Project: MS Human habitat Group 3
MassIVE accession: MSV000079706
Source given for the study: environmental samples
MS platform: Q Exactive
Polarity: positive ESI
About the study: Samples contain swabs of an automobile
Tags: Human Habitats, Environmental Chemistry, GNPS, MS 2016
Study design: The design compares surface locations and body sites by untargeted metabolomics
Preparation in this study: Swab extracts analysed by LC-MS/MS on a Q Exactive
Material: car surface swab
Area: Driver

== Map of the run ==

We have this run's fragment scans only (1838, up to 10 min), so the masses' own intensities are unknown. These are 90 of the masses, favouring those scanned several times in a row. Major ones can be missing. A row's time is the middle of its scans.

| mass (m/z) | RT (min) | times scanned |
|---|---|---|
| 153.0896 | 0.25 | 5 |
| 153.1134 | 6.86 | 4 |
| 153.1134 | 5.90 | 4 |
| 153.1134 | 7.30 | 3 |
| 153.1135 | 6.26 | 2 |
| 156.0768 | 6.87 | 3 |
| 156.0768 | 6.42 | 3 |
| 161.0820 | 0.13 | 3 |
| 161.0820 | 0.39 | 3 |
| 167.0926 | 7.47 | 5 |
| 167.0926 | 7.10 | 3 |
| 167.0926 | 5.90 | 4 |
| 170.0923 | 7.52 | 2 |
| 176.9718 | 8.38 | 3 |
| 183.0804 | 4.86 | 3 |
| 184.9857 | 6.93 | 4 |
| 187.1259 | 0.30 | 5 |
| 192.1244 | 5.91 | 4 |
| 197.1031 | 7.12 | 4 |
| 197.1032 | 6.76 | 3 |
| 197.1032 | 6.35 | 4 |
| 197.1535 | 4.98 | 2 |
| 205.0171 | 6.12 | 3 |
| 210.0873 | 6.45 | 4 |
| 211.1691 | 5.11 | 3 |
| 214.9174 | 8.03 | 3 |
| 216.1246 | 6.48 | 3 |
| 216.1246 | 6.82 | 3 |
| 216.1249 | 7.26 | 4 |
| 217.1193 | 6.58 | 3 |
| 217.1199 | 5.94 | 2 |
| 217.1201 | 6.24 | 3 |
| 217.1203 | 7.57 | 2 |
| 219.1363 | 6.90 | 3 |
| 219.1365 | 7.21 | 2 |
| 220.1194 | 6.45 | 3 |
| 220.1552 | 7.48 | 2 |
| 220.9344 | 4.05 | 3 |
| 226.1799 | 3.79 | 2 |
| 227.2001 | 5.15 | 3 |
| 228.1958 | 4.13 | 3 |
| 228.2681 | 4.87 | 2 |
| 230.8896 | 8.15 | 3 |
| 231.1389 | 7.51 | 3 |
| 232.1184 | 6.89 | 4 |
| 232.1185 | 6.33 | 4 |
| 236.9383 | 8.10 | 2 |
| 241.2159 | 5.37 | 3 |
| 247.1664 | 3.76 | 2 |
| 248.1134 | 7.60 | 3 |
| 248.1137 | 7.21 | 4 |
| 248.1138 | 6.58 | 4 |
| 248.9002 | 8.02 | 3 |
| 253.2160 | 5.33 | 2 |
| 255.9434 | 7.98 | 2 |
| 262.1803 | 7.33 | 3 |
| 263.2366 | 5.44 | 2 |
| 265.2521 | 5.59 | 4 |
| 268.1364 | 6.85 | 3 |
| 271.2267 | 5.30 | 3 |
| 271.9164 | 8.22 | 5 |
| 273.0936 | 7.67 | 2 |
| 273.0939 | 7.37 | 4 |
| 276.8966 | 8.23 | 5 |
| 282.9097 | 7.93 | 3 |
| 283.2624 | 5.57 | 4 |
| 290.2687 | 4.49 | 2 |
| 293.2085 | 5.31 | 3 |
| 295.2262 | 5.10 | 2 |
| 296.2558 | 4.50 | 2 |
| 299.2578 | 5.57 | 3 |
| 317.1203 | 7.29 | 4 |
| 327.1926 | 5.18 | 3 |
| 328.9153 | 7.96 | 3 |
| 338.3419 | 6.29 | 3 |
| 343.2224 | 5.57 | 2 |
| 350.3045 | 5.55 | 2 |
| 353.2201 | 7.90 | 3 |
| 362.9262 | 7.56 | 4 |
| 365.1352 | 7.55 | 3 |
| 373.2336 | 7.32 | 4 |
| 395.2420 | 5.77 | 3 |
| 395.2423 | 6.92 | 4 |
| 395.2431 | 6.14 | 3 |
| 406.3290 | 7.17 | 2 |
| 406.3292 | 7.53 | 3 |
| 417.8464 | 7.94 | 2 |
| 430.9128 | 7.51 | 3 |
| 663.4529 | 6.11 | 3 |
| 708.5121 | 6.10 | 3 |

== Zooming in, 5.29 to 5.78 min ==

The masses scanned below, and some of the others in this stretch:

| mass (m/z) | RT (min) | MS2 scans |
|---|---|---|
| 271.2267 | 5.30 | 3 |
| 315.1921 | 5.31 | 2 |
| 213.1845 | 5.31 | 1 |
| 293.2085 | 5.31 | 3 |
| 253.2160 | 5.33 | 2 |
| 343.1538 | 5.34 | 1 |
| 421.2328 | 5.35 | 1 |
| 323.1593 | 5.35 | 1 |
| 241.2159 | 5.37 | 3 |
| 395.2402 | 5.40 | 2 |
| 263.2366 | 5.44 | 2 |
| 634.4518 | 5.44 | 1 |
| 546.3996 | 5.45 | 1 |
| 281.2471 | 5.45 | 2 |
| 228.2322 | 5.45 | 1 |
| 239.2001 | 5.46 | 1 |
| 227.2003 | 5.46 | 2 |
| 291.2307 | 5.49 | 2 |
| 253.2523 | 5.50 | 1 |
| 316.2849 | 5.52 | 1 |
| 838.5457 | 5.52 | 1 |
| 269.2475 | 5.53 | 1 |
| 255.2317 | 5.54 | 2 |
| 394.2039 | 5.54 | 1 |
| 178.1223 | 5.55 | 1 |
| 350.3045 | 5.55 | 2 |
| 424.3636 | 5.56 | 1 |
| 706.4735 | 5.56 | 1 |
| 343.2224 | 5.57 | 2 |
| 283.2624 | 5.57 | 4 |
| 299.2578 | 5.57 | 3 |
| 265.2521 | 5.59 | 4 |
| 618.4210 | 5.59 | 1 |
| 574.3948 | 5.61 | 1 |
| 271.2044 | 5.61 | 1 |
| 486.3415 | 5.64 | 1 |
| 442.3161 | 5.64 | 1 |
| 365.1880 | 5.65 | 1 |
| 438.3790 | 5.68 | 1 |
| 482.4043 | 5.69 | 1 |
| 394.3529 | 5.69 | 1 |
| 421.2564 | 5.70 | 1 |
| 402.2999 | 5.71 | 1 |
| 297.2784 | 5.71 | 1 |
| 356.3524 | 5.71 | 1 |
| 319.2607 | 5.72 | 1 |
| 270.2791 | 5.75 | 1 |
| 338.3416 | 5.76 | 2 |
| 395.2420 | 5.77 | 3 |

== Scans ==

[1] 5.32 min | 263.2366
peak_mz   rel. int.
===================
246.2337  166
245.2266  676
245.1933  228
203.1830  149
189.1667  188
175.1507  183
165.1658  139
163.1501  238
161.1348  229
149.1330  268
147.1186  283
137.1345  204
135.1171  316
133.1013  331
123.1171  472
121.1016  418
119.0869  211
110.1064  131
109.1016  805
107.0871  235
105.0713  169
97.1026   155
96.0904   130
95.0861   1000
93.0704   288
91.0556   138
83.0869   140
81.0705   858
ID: Precursor loses H2O to 245.2266. Tentative formulas, best first: C18H31O+, score 0.96. If C18H31O+: fragments: 245.2266 C18H29+, 149.1330 C11H17+, 135.1171 C10H15+, 133.1013 C10H13+, 123.1171 C9H15+, 121.1016 C9H13+, 119.0869 C9H11+, 109.1016 C8H13+, 95.0861 C7H11+, 93.0704 C7H9+, 81.0705 C6H9+.

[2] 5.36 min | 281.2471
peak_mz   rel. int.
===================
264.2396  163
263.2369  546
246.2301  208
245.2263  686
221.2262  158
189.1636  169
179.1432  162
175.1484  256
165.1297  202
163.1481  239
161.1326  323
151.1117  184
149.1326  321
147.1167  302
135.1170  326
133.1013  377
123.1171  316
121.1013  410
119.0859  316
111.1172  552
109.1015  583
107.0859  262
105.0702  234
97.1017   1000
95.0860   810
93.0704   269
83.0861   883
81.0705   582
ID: The ion is C18H33O2+. Class: Fatty Acyls.
Fragment ions: 81.0705 C6H9+; 83.0861 C6H11+; 93.0704 C7H9+; 95.0860 C7H11+; 97.1017 C7H13+; 105.0702 C8H9+; 107.0859 C8H11+; 109.1015 C8H13+; 111.1172 C8H15+; 119.0859 C9H11+; 121.1013 C9H13+; 123.1171 C9H15+; 133.1013 C10H13+; 135.1170 C10H15+; 147.1167 C11H15+; 149.1326 C11H17+; 151.1117 C10H15O+; 163.1481 C12H19+; 179.1432 C12H19O+; 221.2262 C16H29+ (loss of C2H4O2); 245.2263 C18H29+ (loss of 2 H2O); 263.2369 C18H31O+ (loss of H2O)

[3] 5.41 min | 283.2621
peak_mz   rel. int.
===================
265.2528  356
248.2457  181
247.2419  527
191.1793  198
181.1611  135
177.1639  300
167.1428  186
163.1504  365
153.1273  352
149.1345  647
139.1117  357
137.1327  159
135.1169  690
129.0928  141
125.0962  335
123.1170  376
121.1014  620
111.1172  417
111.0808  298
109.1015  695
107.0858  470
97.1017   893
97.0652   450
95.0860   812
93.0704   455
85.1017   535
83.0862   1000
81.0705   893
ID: [M+H]+ of C18H34O2. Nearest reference: FA 18:1; the fit is partial.
Fragment ions: 81.0705 C6H9+; 83.0862 C6H11+; 85.1017 C6H13+; 93.0704 C7H9+; 95.0860 C7H11+; 97.0652 C6H9O+; 97.1017 C7H13+; 107.0858 C8H11+; 109.1015 C8H13+; 111.0808 C7H11O+; 111.1172 C8H15+; 121.1014 C9H13+; 123.1170 C9H15+; 125.0962 C8H13O+; 135.1169 C10H15+; 137.1327 C10H17+; 139.1117 C9H15O+; 167.1428 C11H19O+; 265.2528 C18H33O+ (loss of H2O)

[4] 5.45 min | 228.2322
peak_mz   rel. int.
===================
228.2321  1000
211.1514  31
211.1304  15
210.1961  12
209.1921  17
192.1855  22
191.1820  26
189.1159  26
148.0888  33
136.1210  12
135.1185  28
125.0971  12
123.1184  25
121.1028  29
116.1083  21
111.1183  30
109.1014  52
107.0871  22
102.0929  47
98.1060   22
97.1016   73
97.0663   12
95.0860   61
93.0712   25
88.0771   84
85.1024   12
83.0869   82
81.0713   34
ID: The ion is C14H30NO+. A better scan would help confirm this.

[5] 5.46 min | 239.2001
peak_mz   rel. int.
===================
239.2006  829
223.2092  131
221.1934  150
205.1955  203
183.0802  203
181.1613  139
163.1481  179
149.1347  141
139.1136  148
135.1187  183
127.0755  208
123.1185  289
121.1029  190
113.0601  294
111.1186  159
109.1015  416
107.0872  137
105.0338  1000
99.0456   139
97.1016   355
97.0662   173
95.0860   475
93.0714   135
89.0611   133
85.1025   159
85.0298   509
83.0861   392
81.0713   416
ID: The ion is C15H27O2+.

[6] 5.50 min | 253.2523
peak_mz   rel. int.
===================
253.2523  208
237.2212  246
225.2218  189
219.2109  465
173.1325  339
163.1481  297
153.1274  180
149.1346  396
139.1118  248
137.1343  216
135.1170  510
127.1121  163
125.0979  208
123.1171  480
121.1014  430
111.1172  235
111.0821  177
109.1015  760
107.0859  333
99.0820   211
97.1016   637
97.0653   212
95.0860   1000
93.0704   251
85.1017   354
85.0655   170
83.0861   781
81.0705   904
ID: The ion is C17H33O+.
Fragment ions: 81.0705 C6H9+; 83.0861 C6H11+; 85.0655 C5H9O+; 85.1017 C6H13+; 93.0704 C7H9+; 95.0860 C7H11+; 97.0653 C6H9O+; 97.1016 C7H13+; 107.0859 C8H11+; 109.1015 C8H13+; 111.1172 C8H15+; 121.1014 C9H13+; 123.1171 C9H15+; 127.1121 C8H15O+; 135.1170 C10H15+; 139.1118 C9H15O+; 153.1274 C10H17O+; 219.2109 C16H27+; 225.2218 C15H29O+ (loss of C2H4); 237.2212 C16H29O+ (loss of CH4); 253.2523 C17H33O+ precursor

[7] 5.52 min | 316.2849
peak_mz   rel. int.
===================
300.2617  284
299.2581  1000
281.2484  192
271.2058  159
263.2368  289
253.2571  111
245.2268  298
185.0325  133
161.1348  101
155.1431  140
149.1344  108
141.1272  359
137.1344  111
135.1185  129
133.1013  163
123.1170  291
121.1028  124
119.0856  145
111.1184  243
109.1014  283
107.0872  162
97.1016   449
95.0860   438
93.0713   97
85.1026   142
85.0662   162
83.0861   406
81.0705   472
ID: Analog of Heptadecanoyl Ethanolamide (CCCCCCCCCCCCCCCCC(=O)NCCO); mass difference +1.9793, +O -CH2. Ion C18H38NO3+, neutral C18H37NO3. The scaffold is a hypothesis.
Fragment ions: 81.0705 C6H9+; 83.0861 C6H11+; 95.0860 C7H11+; 97.1016 C7H13+; 109.1014 C8H13+; 123.1170 C9H15+; 245.2268 C18H29+; 281.2484 C18H33O2+ (loss of H2O + NH3); 299.2581 C18H35O3+ (loss of NH3)

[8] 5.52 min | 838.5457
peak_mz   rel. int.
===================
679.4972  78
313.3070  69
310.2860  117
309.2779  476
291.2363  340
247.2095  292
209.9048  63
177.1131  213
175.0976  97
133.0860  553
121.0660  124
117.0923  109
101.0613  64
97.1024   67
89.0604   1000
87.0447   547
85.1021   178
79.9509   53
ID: Fragments with one fitting formula: 133.0860 C6H13O3+, 89.0604 C4H9O2+, 87.0447 C4H7O2+. Possible markers: 133.0860 (polyethylene glycol unit), 89.0604 (polyethylene glycol unit).

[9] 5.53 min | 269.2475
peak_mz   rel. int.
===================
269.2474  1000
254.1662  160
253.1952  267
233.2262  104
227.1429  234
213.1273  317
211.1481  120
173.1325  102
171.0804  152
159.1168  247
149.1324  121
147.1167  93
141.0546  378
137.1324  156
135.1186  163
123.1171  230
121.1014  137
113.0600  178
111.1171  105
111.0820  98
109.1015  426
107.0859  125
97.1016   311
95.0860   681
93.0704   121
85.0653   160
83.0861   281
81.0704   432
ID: The ion is C17H33O2+.
Fragment ions: 81.0704 C6H9+; 83.0861 C6H11+; 85.0653 C5H9O+; 93.0704 C7H9+; 95.0860 C7H11+; 97.1016 C7H13+; 107.0859 C8H11+; 109.1015 C8H13+; 111.1171 C8H15+; 113.0600 C6H9O2+; 121.1014 C9H13+; 123.1171 C9H15+; 137.1324 C10H17+; 147.1167 C11H15+; 269.2474 C17H33O2+ precursor

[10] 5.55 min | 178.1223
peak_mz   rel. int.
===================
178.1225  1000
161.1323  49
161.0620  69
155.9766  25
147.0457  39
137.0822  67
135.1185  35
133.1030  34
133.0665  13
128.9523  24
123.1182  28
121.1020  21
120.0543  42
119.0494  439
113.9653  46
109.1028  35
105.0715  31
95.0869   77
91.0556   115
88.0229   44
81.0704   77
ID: The ion is C11H16NO+. A better scan would help confirm this.
Fragment ions: 81.0704 C6H9+ (loss of C5H7NO); 119.0494 C8H7O+ (loss of C3H9N); 121.1020 C9H13+ (loss of C2H3NO); 123.1182 C9H15+ (loss of C2HNO); 178.1225 C11H16NO+ precursor

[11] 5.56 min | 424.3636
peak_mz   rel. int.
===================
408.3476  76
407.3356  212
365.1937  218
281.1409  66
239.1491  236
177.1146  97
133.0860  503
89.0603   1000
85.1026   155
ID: Tentatively Laureth-5, CCCCCCCCCCCCOCCOCCOCCOCCOCCO or a related isomer (C22H46O6, [M+NH4]+). A better scan would help confirm this.
Fragment ions: 239.1491 C10H23O6+

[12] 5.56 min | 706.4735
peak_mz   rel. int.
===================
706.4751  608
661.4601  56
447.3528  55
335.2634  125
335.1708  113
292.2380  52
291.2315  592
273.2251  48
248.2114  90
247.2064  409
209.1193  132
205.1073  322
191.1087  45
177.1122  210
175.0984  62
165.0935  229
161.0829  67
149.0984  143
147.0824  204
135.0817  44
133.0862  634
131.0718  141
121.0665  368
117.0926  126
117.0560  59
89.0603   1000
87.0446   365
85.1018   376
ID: Likely formula C36H64O12 ([M+NH4]+, ion C36H68NO12+).
Ranked candidates for C36H64O12 [M+NH4]+: 0.25 CCCCCCCCCc1ccc(OCCOCCOCCOCCOCCOCCOCCOCCOCCOCCC(=O)O)cc1; 0.04 CCCCCCCCCc1ccc(OCCOCCOCCOCCOCCOCCOCCOCCOCCOCC(=O)OC)cc1; 0.71 other
Fragment ions: 85.1018 C6H13+; 87.0446 C4H7O2+; 89.0603 C4H9O2+; 117.0560 C5H9O3+; 133.0862 C6H13O3+; 135.0817 C9H11O+; 177.1122 C8H17O4+; 205.1073 C9H17O5+; 247.2064 C17H27O+; 335.1708 C15H27O8+; 706.4751 C36H68NO12+ precursor

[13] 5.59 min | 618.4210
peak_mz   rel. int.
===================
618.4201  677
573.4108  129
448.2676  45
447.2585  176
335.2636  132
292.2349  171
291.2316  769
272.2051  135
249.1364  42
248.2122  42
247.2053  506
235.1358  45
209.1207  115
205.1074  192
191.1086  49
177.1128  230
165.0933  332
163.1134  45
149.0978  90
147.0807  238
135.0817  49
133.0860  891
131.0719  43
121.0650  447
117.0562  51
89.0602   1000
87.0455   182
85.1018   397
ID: Likely formula C32H56O10 ([M+NH4]+, ion C32H60NO10+).
Fragment ions: 85.1018 C6H13+; 89.0602 C4H9O2+; 121.0650 C8H9O+; 133.0860 C6H13O3+; 135.0817 C9H11O+; 147.0807 C10H11O+; 177.1128 C8H17O4+; 205.1074 C9H17O5+; 209.1207 C15H15N+•; 618.4201 C32H60NO10+ precursor

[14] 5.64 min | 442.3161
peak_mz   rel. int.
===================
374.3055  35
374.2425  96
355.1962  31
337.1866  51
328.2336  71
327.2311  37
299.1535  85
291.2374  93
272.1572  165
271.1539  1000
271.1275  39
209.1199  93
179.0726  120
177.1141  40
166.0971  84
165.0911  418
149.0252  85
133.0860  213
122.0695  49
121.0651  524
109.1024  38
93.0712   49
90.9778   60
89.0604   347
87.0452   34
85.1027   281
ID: Ion formula probably C24H44NO6+. The call may need more than this one scan.
Fragment ions: 93.0712 C7H9+; 121.0651 C8H9O+; 165.0911 C10H13O2+; 179.0726 C13H9N+•

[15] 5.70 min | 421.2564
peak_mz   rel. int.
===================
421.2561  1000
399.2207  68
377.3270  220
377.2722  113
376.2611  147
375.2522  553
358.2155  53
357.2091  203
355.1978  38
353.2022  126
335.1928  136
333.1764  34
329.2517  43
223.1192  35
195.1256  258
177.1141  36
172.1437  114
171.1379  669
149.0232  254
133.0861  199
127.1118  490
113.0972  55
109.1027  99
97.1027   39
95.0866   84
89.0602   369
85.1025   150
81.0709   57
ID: Precursor loses CH2O2 to 375.2522. Fragments with one fitting formula: 133.0861 C6H13O3+, 127.1118 C8H15O+, 89.0602 C4H9O2+. Possible markers: 133.0861 (polyethylene glycol unit), 89.0602 (polyethylene glycol unit).

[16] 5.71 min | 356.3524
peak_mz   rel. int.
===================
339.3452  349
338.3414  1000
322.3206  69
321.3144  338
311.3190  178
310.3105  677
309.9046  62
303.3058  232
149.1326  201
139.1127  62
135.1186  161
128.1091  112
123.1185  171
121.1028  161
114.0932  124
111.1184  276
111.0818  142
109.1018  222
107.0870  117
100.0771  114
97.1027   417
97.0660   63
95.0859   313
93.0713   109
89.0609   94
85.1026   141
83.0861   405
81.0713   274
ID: The ion is C22H46NO2+.

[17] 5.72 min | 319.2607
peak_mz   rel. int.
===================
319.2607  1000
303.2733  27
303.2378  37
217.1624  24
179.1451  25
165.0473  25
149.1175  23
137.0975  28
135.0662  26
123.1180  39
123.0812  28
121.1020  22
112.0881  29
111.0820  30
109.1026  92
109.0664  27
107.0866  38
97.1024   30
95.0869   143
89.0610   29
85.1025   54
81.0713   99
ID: The ion is C19H36NaO2+. A better scan would help confirm this.

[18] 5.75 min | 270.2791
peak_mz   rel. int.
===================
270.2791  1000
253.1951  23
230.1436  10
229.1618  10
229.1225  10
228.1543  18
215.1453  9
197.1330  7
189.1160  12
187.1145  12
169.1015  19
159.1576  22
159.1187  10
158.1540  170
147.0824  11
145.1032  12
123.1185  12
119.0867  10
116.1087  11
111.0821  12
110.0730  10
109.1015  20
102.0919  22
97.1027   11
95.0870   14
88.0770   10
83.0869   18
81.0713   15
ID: Likely formula C17H35NO ([M+H]+, ion C17H36NO+).
Ranked candidates for C17H35NO [M+H]+: 0.21 N-octylnonanamide, CCCCCCCCNC(=O)CCCCCCCC; 0.06 N-dodecylpentanamide, CCCCCCCCCCCCNC(=O)CCCC; 0.73 other
Fragment ions: 102.0919 C5H12NO+; 109.1015 C8H13+; 158.1540 C9H20NO+; 270.2791 C17H36NO+ precursor

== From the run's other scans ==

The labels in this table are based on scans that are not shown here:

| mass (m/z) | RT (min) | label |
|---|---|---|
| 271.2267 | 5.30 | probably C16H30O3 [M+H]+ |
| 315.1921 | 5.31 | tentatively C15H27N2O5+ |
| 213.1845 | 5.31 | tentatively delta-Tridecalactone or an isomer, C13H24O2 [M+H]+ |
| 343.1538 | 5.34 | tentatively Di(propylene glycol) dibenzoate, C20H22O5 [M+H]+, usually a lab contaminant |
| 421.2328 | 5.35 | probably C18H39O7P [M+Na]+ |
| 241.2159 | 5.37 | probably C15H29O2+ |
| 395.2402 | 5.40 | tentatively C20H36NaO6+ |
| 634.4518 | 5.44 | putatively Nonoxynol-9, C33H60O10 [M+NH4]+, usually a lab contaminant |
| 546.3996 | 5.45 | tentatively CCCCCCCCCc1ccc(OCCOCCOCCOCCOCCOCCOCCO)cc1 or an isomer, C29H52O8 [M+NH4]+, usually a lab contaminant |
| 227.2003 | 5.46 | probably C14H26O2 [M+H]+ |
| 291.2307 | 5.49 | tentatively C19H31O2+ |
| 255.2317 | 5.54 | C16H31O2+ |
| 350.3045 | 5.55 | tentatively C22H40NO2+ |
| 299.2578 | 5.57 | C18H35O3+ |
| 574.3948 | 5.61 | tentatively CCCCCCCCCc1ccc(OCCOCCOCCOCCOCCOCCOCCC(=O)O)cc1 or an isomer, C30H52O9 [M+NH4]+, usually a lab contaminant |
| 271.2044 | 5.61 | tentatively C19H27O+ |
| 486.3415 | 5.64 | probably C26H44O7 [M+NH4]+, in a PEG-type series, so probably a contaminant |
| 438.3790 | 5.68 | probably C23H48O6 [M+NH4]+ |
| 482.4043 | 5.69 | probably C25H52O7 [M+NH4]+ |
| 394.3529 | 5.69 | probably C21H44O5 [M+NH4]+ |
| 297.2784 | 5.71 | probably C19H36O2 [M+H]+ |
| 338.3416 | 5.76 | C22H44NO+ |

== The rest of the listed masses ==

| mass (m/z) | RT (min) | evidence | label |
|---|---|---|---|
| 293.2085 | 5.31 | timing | probably [M+Na]+ of the molecule that gives 271.2267 (C16H30O3) |
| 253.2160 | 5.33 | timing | probably [M+H-H2O]+ of the molecule that gives 271.2267 (C16H30O3) |
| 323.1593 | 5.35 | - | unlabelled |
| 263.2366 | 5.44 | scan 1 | unlabelled |
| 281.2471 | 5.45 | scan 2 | C18H33O2+ |
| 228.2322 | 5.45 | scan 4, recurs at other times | probably C14H30NO+ (perhaps background, or a peak's tail) |
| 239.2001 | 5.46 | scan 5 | probably C15H27O2+ |
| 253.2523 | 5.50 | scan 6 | C17H33O+ |
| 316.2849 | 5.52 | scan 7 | C18H38NO3+ |
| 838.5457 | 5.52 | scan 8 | unlabelled |
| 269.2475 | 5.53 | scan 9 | C17H33O2+ |
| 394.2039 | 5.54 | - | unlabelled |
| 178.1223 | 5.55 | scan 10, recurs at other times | probably C11H16NO+ (perhaps background, or a peak's tail) |
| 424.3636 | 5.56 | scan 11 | tentatively Laureth-5 or an isomer, C22H46O6 [M+NH4]+, usually a lab contaminant |
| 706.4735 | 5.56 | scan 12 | probably C36H64O12 [M+NH4]+, in a PEG-type series, so probably a contaminant |
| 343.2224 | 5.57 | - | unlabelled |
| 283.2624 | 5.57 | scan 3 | tentatively FA 18:1 or an isomer, C18H34O2 [M+H]+ |
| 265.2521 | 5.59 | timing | probably [M+H-H2O]+ of the molecule that gives 283.2624 (tentatively FA 18:1 or an isomer) |
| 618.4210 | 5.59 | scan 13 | probably C32H56O10 [M+NH4]+, in a PEG-type series, so probably a contaminant |
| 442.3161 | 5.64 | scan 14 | tentatively C24H44NO6+, in a PEG-type series, so probably a contaminant |
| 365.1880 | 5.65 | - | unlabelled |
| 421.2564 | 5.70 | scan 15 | unlabelled |
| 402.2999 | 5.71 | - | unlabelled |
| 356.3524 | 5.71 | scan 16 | probably C22H46NO2+ |
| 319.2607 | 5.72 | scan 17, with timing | probably [M+Na]+ of the molecule that gives 297.2784 (C19H36O2) |
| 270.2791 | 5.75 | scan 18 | probably C17H35NO [M+H]+ |
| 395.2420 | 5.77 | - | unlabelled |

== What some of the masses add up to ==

- At 5.30 min, 3 masses probably come from one molecule, C16H30O3: 271.2267 [M+H]+, 293.2085 [M+Na]+ and 253.2160 [M+H-H2O]+.
- At 5.57 min, 2 masses probably come from one molecule, tentatively FA 18:1 or an isomer (C18H34O2): 283.2624 [M+H]+ and 265.2521 [M+H-H2O]+.
- At 5.71 min, 2 masses probably come from one molecule, C19H36O2: 297.2784 [M+H]+ and 319.2607 [M+Na]+.